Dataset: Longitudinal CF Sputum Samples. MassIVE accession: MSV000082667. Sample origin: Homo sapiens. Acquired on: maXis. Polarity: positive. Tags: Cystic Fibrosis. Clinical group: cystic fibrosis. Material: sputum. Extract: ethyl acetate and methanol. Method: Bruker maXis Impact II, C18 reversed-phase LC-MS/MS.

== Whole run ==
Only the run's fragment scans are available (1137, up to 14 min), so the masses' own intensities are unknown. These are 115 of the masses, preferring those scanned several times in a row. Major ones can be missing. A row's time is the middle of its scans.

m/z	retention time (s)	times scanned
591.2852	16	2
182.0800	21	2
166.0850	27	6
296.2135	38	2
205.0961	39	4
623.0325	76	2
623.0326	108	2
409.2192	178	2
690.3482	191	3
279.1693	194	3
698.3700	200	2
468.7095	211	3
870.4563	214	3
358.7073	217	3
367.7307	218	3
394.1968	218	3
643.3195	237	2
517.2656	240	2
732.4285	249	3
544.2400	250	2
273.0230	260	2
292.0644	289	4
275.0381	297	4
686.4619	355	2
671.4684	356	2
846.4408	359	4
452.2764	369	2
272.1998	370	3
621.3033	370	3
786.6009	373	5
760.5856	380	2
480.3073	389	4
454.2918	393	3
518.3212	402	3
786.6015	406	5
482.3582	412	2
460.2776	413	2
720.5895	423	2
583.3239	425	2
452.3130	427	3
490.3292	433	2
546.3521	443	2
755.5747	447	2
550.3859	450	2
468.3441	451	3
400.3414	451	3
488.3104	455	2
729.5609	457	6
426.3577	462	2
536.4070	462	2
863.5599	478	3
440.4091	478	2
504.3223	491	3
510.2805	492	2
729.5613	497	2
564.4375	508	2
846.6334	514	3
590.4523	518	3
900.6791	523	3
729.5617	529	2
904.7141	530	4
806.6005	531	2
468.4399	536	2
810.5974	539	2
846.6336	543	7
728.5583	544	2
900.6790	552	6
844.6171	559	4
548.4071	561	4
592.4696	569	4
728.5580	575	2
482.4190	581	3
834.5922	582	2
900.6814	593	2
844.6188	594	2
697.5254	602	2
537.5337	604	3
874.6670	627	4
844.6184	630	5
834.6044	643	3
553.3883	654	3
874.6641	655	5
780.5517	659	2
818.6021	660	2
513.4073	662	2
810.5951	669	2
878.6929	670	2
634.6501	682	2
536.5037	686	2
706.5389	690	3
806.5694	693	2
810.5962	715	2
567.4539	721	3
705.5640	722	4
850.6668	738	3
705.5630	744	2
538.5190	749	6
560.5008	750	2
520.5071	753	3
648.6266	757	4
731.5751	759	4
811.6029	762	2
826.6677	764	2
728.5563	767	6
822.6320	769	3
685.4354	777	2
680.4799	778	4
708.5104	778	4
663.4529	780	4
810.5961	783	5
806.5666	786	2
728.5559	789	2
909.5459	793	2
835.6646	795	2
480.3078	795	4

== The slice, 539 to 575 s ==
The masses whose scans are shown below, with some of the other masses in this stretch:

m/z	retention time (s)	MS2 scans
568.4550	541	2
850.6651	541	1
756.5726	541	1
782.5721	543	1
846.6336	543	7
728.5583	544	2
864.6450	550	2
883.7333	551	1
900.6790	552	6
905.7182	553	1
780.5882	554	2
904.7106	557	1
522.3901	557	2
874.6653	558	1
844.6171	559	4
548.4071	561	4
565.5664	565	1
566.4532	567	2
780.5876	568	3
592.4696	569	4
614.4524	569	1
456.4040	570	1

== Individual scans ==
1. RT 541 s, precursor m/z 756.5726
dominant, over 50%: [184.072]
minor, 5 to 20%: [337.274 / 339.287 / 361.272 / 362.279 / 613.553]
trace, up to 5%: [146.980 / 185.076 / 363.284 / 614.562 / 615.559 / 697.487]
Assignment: A weak lead: SM 37:4;O3, C42H79N2O7P, [M+H]+. What was isolated is the M+1 isotope of that ion.

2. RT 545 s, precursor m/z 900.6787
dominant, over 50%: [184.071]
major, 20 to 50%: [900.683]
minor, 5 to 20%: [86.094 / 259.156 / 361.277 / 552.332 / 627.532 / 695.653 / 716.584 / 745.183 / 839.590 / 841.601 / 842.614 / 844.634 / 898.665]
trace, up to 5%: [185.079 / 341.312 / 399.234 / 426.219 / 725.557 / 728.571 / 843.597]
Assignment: Losses from the precursor: C3H9N to 841.601. Best ion formula, uncertain: C54H95NO7P+.

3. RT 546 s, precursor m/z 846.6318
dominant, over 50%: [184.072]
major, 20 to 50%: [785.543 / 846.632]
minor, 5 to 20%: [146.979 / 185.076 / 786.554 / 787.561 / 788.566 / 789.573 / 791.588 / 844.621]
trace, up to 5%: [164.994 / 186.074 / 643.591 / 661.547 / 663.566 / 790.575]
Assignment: A weak lead: PC O-42:7, C50H88NO7P, [M+H]+. This scan alone may not settle the call.

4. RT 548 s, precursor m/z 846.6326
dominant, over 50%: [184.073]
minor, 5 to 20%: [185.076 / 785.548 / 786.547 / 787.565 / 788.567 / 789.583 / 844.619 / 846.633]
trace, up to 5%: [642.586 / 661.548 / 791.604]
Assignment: A weak lead: PC O-42:7, C50H88NO7P, [M+H]+. This scan alone may not settle the call.

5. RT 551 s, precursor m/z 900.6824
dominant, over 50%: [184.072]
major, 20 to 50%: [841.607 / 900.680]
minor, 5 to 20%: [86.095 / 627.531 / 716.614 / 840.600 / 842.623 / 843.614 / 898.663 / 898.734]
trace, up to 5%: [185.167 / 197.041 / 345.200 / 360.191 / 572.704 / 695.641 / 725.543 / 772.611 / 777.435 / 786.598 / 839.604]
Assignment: Losses from the precursor: C3H9N to 841.607. Fragments: 841.607 C51H86O7P+, 627.531 C41H71O4+, 86.095 C5H12N+. A weak lead: PC O-46:8, C54H94NO7P, [M+H]+.

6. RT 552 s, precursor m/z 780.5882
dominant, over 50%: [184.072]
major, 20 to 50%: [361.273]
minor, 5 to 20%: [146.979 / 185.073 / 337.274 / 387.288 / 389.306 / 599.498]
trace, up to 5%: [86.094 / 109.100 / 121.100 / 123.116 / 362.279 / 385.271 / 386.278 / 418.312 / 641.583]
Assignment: Best ion formula, uncertain: C45H83NO7P+.

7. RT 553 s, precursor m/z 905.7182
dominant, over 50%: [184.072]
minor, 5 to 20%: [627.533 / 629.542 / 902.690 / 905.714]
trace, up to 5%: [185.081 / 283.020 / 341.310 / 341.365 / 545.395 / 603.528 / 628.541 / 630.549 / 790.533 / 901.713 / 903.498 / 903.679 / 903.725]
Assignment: A weak lead: PC O-46:6, C54H98NO7P, [M+H]+. What was isolated is the M+1 isotope of that ion.

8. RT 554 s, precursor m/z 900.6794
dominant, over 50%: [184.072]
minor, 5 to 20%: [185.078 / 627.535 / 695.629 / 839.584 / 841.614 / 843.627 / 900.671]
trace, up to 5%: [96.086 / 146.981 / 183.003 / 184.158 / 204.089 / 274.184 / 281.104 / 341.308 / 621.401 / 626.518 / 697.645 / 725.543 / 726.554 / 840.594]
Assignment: Best ion formula, uncertain: C54H95NO7P+. This scan alone may not settle the call.

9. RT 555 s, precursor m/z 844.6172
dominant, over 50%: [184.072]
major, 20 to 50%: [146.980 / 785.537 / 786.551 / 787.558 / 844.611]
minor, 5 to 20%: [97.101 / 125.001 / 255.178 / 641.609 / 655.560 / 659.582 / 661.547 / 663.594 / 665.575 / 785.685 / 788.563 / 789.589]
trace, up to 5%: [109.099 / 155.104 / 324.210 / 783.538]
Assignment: Losses from the precursor: C3H9N to 785.537. Peaks explained: 787.558 C47H80O7P+, 785.537 C47H78O7P+, 655.560 C43H75O4+, 97.101 C7H13+. A weak lead: PC O-42:8, C50H86NO7P, [M+H]+.

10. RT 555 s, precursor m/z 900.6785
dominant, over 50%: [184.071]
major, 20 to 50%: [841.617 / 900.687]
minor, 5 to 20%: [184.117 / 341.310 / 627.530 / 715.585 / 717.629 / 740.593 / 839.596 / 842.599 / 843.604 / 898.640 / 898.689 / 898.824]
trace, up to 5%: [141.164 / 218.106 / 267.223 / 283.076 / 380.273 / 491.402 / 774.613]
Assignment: Best ion formula, uncertain: C54H95NO7P+. This scan alone may not settle the call.

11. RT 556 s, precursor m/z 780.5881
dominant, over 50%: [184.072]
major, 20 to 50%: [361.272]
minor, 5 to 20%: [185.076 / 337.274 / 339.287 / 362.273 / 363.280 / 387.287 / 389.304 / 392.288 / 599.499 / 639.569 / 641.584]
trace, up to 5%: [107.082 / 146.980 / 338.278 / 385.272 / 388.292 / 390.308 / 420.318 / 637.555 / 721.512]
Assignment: Best ion formula, uncertain: C45H83NO7P+.

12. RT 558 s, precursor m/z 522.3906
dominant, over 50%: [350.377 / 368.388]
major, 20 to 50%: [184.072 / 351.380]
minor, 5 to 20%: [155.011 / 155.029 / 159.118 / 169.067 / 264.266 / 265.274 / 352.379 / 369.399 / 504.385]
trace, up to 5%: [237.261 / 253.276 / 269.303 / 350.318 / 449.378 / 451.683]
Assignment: A weak lead: LPE O-22:1, C27H56NO6P, [M+H]+.

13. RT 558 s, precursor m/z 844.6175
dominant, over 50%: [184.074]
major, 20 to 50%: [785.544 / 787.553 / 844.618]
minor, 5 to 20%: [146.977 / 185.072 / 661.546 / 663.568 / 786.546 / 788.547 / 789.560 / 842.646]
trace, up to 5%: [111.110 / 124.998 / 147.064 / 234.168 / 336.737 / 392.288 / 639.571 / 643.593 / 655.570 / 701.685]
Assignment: Losses from the precursor: C3H9N to 785.544. Best ion formula, uncertain: C48H88NNaO7P+.

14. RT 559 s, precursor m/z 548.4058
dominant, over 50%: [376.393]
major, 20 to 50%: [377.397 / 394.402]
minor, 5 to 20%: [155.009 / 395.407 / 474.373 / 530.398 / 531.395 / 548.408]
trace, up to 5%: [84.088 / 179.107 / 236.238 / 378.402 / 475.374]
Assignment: Likely the lipid LPE O-24:2 (C29H58NO6P, [M+H]+).

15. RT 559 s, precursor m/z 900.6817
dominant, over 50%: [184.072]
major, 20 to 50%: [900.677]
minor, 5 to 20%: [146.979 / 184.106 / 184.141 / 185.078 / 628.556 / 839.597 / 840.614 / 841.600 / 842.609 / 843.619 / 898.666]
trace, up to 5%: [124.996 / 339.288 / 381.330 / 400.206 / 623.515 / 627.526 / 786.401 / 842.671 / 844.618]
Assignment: Losses from the precursor: C3H9N to 841.600. Best ion formula, uncertain: C54H95NO7P+. This scan alone may not settle the call.

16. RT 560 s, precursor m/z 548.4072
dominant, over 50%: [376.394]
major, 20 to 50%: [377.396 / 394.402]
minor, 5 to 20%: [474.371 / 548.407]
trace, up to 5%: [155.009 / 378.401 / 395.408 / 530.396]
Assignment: Likely the lipid LPE O-24:2 (C29H58NO6P, [M+H]+).

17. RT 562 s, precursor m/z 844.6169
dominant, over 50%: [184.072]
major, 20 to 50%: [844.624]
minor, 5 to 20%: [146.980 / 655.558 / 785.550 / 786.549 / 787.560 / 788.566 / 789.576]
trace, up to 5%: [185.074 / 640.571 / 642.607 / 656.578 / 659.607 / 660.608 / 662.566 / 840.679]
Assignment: Best ion formula, uncertain: C48H88NNaO7P+.

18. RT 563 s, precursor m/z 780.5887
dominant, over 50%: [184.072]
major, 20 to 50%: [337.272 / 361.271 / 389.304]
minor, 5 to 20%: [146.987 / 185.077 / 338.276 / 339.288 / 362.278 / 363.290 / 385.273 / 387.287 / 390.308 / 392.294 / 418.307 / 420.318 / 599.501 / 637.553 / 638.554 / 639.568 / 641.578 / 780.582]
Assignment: Losses from the precursor: C2H8NO4P to 639.568. Best ion formula, uncertain: C45H83NO7P+. Likely class: Glycerophospholipids.

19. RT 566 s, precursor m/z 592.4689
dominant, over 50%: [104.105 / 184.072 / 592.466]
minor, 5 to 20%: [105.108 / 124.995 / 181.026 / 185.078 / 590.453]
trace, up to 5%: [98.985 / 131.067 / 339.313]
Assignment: Likely the lipid LPC O-24:1 (C32H66NO6P, [M+H]+).

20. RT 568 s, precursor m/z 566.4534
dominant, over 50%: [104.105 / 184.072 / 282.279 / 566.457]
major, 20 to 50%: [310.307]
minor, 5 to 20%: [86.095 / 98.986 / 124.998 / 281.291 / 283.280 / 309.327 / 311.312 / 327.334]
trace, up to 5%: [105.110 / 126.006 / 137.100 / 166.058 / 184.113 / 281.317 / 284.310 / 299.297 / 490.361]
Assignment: Fragments with one fitting formula: 104.105 C5H14NO+, 86.095 C5H12N+. Often a marker: 104.105 (choline); isomers are possible. No formula scored well. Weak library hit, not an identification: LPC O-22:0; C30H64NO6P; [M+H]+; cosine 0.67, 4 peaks.

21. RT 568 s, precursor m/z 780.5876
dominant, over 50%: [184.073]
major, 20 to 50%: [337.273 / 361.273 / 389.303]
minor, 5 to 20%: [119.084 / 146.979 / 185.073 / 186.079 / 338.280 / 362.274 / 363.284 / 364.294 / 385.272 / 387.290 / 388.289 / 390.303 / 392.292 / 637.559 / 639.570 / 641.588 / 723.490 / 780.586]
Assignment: Losses from the precursor: C2H8NO4P to 639.570. Fragment formulas: 639.570 C43H75O3+, 389.303 C25H41O3+, 361.273 C23H37O3+, 337.273 C21H37O3+. Best ion formula, uncertain: C45H83NO7P+.

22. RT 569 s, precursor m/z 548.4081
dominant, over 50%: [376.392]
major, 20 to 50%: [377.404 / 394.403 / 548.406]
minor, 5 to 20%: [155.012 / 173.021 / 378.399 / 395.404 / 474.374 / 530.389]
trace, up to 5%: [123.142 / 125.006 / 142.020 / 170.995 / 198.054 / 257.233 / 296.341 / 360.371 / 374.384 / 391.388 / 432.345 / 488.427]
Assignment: Likely the lipid LPE O-24:2 (C29H58NO6P, [M+H]+). This scan alone may not settle the call.

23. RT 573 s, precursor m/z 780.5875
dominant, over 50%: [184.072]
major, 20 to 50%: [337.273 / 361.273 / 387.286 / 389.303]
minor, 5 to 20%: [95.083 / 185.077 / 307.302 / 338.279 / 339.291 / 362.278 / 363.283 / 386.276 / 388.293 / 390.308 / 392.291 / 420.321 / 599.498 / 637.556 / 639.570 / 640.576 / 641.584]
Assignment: Losses from the precursor: C2H8NO4P to 639.570. Peaks explained: 387.286 C25H39O3+, 361.273 C23H37O3+. Best ion formula, uncertain: C45H83NO7P+.

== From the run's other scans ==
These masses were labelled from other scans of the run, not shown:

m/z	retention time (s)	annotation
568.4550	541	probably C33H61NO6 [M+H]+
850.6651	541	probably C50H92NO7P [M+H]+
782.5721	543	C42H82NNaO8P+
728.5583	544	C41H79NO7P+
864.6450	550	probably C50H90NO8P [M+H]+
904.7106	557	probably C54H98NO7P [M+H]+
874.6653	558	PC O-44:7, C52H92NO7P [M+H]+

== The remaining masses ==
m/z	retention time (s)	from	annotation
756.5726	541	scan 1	perhaps an isotope peak of C42H80N2O7P+
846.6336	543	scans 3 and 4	tentatively PC O-42:7, C50H88NO7P [M+H]+
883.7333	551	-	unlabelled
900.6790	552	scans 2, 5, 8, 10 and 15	tentatively PC O-46:8, C54H94NO7P [M+H]+
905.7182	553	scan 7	perhaps an isotope peak of C54H99NO7P+
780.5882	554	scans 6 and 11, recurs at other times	tentatively C45H83NO7P+ (perhaps background, or a peak's tail)
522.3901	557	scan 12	tentatively LPE O-22:1, C27H56NO6P [M+H]+
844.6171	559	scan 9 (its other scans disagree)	tentatively PC O-42:8, C50H86NO7P [M+H]+
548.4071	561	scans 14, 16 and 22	likely LPE O-24:2, C29H58NO6P [M+H]+
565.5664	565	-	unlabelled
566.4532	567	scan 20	unlabelled
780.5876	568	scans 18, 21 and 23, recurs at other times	tentatively C45H83NO7P+ (perhaps background, or a peak's tail)
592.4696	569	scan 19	likely LPC O-24:1, C32H66NO6P [M+H]+
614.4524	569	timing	probably [M+Na]+ of the molecule that gives 592.4696 (likely LPC O-24:1)
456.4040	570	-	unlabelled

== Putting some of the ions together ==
- At 569 s, 2 masses probably come from one molecule, likely LPC O-24:1 (C32H66NO6P): 592.4696 [M+H]+ and 614.4524 [M+Na]+.